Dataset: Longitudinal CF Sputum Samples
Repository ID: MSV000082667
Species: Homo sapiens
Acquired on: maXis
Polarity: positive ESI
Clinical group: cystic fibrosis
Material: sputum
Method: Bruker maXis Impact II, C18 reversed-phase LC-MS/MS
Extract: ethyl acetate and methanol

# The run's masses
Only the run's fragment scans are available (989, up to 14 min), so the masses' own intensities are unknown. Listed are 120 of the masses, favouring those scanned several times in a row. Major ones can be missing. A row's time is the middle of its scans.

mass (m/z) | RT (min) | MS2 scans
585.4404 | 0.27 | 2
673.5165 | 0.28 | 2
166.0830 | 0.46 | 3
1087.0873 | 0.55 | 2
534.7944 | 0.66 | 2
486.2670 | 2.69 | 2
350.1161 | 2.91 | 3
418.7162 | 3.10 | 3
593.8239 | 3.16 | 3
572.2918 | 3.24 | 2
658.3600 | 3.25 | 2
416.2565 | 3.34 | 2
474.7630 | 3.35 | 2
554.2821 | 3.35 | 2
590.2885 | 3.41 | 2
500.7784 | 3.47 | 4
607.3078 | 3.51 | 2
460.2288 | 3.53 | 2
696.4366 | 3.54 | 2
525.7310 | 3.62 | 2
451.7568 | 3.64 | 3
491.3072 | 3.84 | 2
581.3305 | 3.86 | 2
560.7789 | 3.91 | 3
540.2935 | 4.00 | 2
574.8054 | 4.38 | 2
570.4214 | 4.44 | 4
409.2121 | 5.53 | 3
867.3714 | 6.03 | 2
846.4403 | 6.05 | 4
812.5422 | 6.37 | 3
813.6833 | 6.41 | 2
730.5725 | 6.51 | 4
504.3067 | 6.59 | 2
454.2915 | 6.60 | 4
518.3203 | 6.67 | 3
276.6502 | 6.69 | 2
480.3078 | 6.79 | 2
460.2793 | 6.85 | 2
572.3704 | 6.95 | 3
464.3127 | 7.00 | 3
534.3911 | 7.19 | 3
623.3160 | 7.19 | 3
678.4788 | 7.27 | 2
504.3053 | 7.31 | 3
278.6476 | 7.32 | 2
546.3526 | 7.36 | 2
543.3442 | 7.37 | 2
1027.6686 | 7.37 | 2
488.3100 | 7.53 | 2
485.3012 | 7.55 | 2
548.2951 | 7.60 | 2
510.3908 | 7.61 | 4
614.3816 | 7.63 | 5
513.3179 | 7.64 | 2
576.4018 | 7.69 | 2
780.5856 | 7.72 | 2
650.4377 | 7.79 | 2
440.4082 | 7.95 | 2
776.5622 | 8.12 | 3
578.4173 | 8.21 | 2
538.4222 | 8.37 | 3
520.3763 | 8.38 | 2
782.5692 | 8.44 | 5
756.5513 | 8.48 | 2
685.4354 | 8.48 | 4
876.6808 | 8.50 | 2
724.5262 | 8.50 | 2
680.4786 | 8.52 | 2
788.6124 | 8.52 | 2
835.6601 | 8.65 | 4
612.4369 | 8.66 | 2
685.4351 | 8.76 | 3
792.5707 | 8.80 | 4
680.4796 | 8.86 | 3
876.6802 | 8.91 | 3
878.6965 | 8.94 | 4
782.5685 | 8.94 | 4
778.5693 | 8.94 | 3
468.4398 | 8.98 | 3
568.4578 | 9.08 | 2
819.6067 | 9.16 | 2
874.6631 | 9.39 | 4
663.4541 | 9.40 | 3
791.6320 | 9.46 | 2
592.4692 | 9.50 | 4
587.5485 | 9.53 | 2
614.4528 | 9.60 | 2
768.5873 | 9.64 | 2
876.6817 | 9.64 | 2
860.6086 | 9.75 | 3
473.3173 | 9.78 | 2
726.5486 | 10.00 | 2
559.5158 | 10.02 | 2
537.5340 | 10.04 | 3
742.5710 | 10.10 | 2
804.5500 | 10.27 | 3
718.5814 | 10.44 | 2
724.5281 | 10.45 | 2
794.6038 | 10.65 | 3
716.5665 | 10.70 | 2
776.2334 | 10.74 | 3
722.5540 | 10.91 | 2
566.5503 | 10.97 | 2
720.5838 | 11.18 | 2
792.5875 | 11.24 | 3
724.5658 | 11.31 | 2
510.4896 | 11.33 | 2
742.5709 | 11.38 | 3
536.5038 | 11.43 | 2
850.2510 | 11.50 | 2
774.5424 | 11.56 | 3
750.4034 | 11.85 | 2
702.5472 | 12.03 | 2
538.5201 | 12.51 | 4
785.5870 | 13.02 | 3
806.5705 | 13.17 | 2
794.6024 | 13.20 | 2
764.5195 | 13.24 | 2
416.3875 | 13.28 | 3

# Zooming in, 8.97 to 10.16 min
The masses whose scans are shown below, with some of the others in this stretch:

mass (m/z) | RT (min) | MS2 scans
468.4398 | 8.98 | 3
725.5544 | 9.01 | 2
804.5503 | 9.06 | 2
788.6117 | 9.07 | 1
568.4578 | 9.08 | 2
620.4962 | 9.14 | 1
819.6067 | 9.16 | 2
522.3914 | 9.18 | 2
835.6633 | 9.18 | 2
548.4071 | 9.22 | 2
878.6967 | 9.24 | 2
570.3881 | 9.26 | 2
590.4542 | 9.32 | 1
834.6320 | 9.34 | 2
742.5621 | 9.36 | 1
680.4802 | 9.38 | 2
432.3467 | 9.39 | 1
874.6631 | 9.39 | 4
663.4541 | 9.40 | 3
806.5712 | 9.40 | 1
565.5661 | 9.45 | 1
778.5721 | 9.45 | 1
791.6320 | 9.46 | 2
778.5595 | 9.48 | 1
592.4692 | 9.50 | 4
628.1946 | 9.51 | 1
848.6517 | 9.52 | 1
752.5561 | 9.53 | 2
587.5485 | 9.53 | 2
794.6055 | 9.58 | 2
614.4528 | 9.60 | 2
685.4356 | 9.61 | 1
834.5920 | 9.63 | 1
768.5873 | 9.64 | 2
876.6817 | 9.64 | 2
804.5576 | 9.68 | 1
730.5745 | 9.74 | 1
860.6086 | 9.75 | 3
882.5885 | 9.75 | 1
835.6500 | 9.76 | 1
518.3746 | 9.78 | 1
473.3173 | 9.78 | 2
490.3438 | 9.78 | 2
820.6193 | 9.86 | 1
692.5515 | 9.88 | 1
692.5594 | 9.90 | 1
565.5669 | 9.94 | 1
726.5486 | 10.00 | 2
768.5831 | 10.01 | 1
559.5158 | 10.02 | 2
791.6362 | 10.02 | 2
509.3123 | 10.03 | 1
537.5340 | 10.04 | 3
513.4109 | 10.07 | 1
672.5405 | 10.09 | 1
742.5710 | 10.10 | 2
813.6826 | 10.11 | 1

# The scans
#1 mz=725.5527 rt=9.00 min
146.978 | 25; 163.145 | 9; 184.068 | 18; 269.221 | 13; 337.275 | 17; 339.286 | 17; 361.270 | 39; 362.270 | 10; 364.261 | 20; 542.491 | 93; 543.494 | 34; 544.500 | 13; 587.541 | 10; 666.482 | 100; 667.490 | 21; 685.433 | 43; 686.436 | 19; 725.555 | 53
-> A weak lead: SM 34:1;O2, C39H79N2O6P, [M+Na]+. Estimated probability 0.56.
Peak assignments: m/z 269.221 C15H29N2O2+; m/z 339.286 C19H40NaO3+; m/z 666.482 C36H70NNaO6P+ loss of C3H9N; m/z 725.555 C39H79N2NaO6P+ (precursor)

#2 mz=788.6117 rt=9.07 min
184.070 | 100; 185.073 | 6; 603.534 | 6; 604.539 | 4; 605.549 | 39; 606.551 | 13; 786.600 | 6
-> The ion is C44H87NO8P+.

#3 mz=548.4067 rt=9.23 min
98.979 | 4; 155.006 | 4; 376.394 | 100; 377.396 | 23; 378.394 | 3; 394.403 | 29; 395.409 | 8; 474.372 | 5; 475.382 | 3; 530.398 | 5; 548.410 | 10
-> Likely the lipid LPE O-24:2 (C29H58NO6P, [M+H]+). Estimated probability 0.81.
Peak assignments: m/z 376.394 C26H50N+ loss of C3H9O6P; m/z 394.403 C26H52NO+ loss of C3H7O5P; m/z 474.372 C26H53NO4P+ loss of C3H6O2; m/z 530.398 C29H57NO5P+ loss of H2O; m/z 548.410 C29H59NO6P+ (precursor)

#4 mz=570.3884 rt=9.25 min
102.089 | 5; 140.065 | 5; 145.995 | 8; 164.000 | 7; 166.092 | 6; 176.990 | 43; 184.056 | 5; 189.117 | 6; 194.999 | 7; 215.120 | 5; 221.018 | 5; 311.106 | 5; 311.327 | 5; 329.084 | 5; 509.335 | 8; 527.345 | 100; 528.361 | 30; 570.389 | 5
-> Appears at about the same time as scan 3, and together they fit one molecule, C29H58NO6P, as [M+H]+ there and [M+Na]+ here. So this ion is probably C29H58NNaO6P+.
Peak assignments: m/z 221.018 C5H11NaO6P+; m/z 509.335 C27H51NaO5P+ loss of C2H7NO; m/z 527.345 C27H53NaO6P+ loss of C2H5N; m/z 570.389 C29H58NNaO6P+ (precursor)

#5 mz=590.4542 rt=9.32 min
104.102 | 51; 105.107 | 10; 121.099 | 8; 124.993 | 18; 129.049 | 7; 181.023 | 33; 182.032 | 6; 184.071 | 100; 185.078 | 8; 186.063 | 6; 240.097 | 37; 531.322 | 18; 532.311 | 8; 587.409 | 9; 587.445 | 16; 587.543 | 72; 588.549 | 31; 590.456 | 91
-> The ion is C32H65NO6P+. A better scan would help confirm this. Some main peaks are unassigned, so the spectrum may be mixed.

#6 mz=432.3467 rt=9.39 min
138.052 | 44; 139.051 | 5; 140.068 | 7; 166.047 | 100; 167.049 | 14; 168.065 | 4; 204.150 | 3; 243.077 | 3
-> Ion formula probably C27H46NO3+. A better scan would help confirm this. Some main peaks are unassigned, so the spectrum may be mixed.

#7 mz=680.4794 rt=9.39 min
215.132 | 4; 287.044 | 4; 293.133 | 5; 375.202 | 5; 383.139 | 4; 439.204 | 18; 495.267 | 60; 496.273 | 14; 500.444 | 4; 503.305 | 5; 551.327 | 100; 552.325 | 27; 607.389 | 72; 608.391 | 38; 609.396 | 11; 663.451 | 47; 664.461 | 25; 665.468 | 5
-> Ion formula probably C42H67NO4P+. Estimated probability 0.86.
Peak assignments: m/z 293.133 C23H17+; m/z 383.139 C22H24O4P+; m/z 439.204 C26H32O4P+; m/z 495.267 C30H40O4P+ loss of C12H27N; m/z 551.327 C34H48O4P+ loss of C8H19N; m/z 552.325 C33H47NO4P+ loss of C9H20; m/z 607.389 C38H56O4P+ loss of C4H11N; m/z 663.451 C42H64O4P+ loss of NH3; m/z 664.461 C42H65O4P+•

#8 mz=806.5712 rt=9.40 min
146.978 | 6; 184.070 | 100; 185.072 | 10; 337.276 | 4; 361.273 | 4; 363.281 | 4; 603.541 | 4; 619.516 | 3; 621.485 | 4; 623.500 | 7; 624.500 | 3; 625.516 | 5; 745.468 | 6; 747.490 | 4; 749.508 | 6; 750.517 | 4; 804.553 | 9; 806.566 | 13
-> The ion is C46H81NO8P+.

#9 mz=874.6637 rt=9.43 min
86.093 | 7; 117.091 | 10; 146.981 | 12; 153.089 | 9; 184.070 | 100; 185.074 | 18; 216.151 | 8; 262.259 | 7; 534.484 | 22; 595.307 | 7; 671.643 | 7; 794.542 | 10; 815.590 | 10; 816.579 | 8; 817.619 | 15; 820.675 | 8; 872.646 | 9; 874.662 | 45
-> Ion formula probably C52H93NO7P+.

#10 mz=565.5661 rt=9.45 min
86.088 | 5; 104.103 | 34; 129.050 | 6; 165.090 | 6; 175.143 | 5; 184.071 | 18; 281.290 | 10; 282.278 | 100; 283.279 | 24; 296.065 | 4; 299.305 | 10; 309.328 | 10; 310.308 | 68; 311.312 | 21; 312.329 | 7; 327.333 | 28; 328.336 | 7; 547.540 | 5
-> Tentatively N-[2-(hexadecanoylamino)ethyl]octadecanamide, CCCCCCCCCCCCCCCCCC(=O)NCCNC(=O)CCCCCCCCCCCCCCC or a related isomer (C36H72N2O2, [M+H]+). Estimated probability 0.50.
Peak assignments: m/z 175.143 C8H19N2O2+; m/z 282.278 C18H36NO+; m/z 299.305 C18H39N2O+; m/z 310.308 C20H40NO+
Ranked candidates for C36H72N2O2 [M+H]+: 0.34 N-[2-(hexadecanoylamino)ethyl]octadecanamide, CCCCCCCCCCCCCCCCCC(=O)NCCNC(=O)CCCCCCCCCCCCCCC; 0.24 N-[4-(hexadecanoylamino)butyl]hexadecanamide, CCCCCCCCCCCCCCCC(=O)NCCCCNC(=O)CCCCCCCCCCCCCCC; 0.42 not listed

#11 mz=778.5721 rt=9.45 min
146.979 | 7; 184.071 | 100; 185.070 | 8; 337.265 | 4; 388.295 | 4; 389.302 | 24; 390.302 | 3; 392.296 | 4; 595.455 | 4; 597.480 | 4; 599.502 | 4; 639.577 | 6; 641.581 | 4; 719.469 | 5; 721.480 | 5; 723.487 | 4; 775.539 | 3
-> Ion formula probably C45H81NO7P+.

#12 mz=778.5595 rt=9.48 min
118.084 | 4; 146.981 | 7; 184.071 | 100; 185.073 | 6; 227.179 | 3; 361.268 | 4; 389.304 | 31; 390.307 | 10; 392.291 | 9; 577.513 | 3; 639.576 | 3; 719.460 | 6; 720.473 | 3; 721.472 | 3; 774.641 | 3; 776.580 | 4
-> Ion formula probably C41H81NO10P+. The call may need more than this one scan.

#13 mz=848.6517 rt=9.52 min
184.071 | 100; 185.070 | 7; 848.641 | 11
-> Ion formula probably C50H91NO7P+.

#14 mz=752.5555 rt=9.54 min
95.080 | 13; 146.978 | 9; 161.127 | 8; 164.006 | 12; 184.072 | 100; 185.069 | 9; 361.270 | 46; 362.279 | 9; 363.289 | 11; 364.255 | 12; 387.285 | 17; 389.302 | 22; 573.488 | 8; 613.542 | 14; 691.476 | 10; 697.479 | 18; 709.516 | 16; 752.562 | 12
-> Likely the lipid PA O-40:6 (C43H75O7P, [M+NH4]+). Estimated probability 0.75.
Peak assignments: m/z 362.279 C19H41NO3P+; m/z 363.289 C23H39O3+; m/z 389.302 C25H41O3+; m/z 573.488 C37H65O4+ loss of C6H14NO3P; m/z 613.542 C40H71NO3+•; m/z 709.516 C41H74O7P+ loss of C2H5N; m/z 752.562 C43H79NO7P+ (precursor)

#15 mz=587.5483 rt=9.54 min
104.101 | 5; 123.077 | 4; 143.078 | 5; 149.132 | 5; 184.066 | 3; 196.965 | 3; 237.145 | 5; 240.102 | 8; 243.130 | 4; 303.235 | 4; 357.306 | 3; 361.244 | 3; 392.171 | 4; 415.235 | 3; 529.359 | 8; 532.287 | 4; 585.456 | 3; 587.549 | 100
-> Ion formula probably C36H72N2NaO2+. This ion alone may not settle the call.

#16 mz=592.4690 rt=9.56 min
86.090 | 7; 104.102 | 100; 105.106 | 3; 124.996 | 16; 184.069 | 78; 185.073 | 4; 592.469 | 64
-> The ion is C32H67NO6P+. A better scan would help confirm this. Some main peaks are unassigned, so the spectrum may be mixed.

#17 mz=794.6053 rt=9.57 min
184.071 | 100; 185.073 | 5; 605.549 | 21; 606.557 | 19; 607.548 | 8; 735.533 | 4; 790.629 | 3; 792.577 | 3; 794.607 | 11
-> The ion is C46H85NO7P+. A better scan would help confirm this.

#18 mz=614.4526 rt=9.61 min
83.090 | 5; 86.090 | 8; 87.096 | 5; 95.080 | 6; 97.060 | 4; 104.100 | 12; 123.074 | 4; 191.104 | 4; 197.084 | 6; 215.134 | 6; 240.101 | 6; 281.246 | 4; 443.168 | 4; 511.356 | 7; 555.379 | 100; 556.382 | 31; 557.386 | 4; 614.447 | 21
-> Ion formula probably C36H60N3O5+. Estimated probability 0.66.
Peak assignments: m/z 240.101 C15H14NO2+; m/z 281.246 C18H33O2+; m/z 555.379 C33H51N2O5+ loss of C3H9N; m/z 614.447 C36H60N3O5+ (precursor)

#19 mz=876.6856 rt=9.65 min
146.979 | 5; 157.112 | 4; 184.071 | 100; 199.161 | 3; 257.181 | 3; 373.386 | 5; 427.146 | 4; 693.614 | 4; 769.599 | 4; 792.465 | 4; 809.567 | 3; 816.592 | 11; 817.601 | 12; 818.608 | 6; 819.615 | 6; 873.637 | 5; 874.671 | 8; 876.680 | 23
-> Ion formula probably C52H95NO7P+. A better scan would help confirm this.

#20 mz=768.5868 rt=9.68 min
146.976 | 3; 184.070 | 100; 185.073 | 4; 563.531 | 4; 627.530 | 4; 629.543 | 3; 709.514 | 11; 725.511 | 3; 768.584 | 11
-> Ion formula probably C44H83NO7P+. This ion alone may not settle the call.

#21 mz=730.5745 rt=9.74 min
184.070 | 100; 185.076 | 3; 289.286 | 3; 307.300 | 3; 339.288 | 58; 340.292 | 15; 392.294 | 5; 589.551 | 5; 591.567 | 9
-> The ion is C41H81NO7P+.

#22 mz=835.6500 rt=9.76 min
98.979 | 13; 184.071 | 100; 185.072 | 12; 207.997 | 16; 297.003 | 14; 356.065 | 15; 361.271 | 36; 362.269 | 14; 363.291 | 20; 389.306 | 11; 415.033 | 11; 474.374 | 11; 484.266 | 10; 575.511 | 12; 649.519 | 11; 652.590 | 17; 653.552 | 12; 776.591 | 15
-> Ion formula probably C45H92N2O9P+. A better scan would help confirm this.

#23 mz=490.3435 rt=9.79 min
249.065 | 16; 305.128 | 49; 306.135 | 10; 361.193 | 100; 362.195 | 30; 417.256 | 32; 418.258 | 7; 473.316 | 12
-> Ion formula probably C29H49NO3P+. A better scan would help confirm this. Estimated probability 0.77.
Peak assignments: m/z 305.128 C17H22O3P+ loss of C12H27N; m/z 361.193 C21H30O3P+ loss of C8H19N; m/z 417.256 C25H38O3P+ loss of C4H11N; m/z 473.316 C29H46O3P+ loss of NH3
Ranked candidates for C29H45O3P [M+NH4]+: 0.29 bis(2,4-ditert-butylphenyl) methyl phosphite, COP(Oc1ccc(C(C)(C)C)cc1C(C)(C)C)Oc1ccc(C(C)(C)C)cc1C(C)(C)C; 0.08 CC(C)(C)c1ccc(OP(C)(=O)Oc2ccc(C(C)(C)C)cc2C(C)(C)C)c(C(C)(C)C)c1; 0.63 not listed

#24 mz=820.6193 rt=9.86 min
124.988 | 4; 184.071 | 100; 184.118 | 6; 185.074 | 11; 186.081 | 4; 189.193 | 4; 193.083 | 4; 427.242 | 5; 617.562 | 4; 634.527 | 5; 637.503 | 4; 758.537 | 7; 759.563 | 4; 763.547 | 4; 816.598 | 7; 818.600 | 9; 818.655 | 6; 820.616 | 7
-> Ion formula probably C48H87NO7P+.

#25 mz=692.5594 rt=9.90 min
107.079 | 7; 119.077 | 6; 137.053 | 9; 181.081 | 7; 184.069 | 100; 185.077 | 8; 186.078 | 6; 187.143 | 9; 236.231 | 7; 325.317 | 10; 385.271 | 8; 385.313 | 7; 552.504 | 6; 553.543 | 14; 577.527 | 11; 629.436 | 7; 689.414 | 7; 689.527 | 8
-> Ion formula probably C38H79NO7P+. A better scan would help confirm this.

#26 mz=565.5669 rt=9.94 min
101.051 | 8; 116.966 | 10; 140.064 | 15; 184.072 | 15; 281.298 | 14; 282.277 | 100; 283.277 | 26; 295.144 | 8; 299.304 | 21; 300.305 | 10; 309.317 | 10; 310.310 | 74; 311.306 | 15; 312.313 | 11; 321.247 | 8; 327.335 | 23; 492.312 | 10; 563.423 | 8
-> Ion formula probably C36H73N2O2+. Estimated probability 0.59.
Peak assignments: m/z 282.277 C18H36NO+; m/z 299.304 C18H39N2O+; m/z 310.310 C20H40NO+; m/z 311.306 C19H39N2O+; m/z 327.335 C20H43N2O+
Ranked candidates for C36H72N2O2 [M+H]+: 0.21 N-[2-(hexadecanoylamino)ethyl]octadecanamide, CCCCCCCCCCCCCCCCCC(=O)NCCNC(=O)CCCCCCCCCCCCCCC; 0.08 N-[4-(hexadecanoylamino)butyl]hexadecanamide, CCCCCCCCCCCCCCCC(=O)NCCCCNC(=O)CCCCCCCCCCCCCCC; 0.71 not listed

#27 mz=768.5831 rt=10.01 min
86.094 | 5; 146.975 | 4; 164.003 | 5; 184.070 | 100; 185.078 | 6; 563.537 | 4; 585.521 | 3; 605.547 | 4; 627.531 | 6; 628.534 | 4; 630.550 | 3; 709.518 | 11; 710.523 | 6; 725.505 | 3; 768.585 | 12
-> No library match. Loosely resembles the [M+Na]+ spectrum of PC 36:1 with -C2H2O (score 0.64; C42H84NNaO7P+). Formula: undetermined.

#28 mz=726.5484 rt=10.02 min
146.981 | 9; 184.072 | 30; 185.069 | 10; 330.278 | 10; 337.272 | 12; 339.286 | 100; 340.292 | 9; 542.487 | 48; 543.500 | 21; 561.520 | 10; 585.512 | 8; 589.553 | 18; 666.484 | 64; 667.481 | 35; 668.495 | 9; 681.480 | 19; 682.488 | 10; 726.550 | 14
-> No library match. Formula: undetermined.

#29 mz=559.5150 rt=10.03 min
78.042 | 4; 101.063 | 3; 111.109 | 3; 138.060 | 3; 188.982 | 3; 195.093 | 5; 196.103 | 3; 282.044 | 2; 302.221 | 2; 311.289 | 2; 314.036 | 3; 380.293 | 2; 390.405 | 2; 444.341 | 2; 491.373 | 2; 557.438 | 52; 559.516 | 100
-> Ion formula probably C34H68N2NaO2+. This ion alone may not settle the call.

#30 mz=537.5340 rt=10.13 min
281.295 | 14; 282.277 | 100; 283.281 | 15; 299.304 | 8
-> Tentatively N-[2-(hexadecanoylamino)ethyl]hexadecanamide, CCCCCCCCCCCCCCCC(=O)NCCNC(=O)CCCCCCCCCCCCCCC or a related isomer (C34H68N2O2, [M+H]+). Estimated probability 0.68.
Peak assignments: m/z 281.295 C18H37N2+; m/z 282.277 C18H36NO+; m/z 299.304 C18H39N2O+

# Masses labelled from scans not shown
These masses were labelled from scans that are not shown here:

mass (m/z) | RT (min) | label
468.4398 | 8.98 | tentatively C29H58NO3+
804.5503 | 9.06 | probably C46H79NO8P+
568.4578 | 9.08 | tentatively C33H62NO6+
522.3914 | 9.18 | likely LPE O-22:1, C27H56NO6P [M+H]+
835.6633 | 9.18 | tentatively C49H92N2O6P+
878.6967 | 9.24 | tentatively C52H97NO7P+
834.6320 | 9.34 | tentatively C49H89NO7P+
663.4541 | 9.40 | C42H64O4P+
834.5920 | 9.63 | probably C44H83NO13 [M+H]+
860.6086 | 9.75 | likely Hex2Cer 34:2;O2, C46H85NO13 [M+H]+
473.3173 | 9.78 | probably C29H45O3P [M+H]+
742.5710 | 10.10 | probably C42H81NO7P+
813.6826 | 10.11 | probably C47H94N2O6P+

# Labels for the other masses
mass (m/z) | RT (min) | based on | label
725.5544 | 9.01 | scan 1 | tentatively SM 34:1;O2, C39H79N2O6P [M+Na]+
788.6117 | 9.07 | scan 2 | probably C44H87NO8P+
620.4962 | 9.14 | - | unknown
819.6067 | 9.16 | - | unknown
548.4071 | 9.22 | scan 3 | likely LPE O-24:2, C29H58NO6P [M+H]+
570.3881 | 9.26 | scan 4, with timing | probably [M+Na]+ of the molecule that gives 548.4071 (likely LPE O-24:2)
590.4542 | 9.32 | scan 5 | probably C32H65NO6P+ (the spectrum may be mixed)
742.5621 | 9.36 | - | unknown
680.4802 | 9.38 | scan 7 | tentatively C42H67NO4P+
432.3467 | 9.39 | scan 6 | tentatively C27H46NO3+ (the spectrum may be mixed)
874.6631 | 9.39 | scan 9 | tentatively C52H93NO7P+
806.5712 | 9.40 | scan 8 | probably C46H81NO8P+
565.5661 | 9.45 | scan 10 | tentatively N-[2-(hexadecanoylamino)ethyl]octadecanamide or an isomer, C36H72N2O2 [M+H]+, usually a lab contaminant
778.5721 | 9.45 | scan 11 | tentatively C45H81NO7P+
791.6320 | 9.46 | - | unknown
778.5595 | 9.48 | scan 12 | tentatively C41H81NO10P+
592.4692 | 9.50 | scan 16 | probably C32H67NO6P+ (the spectrum may be mixed)
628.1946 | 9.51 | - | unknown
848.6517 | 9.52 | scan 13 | tentatively C50H91NO7P+
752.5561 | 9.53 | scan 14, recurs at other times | likely PA O-40:6, C43H75O7P [M+NH4]+ (perhaps background, or a peak's tail)
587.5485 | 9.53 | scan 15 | tentatively C36H72N2NaO2+
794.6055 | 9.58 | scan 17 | probably C46H85NO7P+
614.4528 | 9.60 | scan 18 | tentatively C36H60N3O5+
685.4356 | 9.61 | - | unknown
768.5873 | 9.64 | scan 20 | tentatively C44H83NO7P+
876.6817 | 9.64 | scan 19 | tentatively C52H95NO7P+
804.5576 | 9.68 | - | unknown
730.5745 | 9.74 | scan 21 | probably C41H81NO7P+
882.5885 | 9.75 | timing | probably [M+Na]+ of the molecule that gives 860.6086 (likely Hex2Cer 34:2;O2)
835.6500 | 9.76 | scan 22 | tentatively C45H92N2O9P+
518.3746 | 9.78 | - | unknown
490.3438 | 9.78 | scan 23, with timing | probably [M+NH4]+ of the molecule that gives 473.3173 (C29H45O3P)
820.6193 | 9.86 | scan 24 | tentatively C48H87NO7P+
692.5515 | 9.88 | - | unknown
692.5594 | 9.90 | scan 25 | tentatively C38H79NO7P+
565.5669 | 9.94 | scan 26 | tentatively C36H73N2O2+
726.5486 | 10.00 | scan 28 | unknown
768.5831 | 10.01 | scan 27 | unknown
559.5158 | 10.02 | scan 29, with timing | probably [M+Na]+ of the molecule that gives 537.5340 (tentatively N-[2-(hexadecanoylamino)ethyl]hexadecanamide or an isomer), usually a lab contaminant
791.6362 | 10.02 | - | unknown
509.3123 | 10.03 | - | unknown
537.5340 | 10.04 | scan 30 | tentatively N-[2-(hexadecanoylamino)ethyl]hexadecanamide or an isomer, C34H68N2O2 [M+H]+, usually a lab contaminant
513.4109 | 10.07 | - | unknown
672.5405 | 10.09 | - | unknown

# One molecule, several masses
- At 9.22 min, 2 masses probably come from one molecule, likely LPE O-24:2 (C29H58NO6P): 548.4071 [M+H]+ and 570.3881 [M+Na]+.
- At 9.75 min, 2 masses probably come from one molecule, likely Hex2Cer 34:2;O2 (C46H85NO13): 860.6086 [M+H]+ and 882.5885 [M+Na]+.
- At 9.78 min, 2 masses probably come from one molecule, C29H45O3P: 473.3173 [M+H]+ and 490.3438 [M+NH4]+.
- At 10.04 min, 2 masses probably come from one molecule, tentatively N-[2-(hexadecanoylamino)ethyl]hexadecanamide or an isomer (C34H68N2O2), usually a lab contaminant: 537.5340 [M+H]+ and 559.5158 [M+Na]+.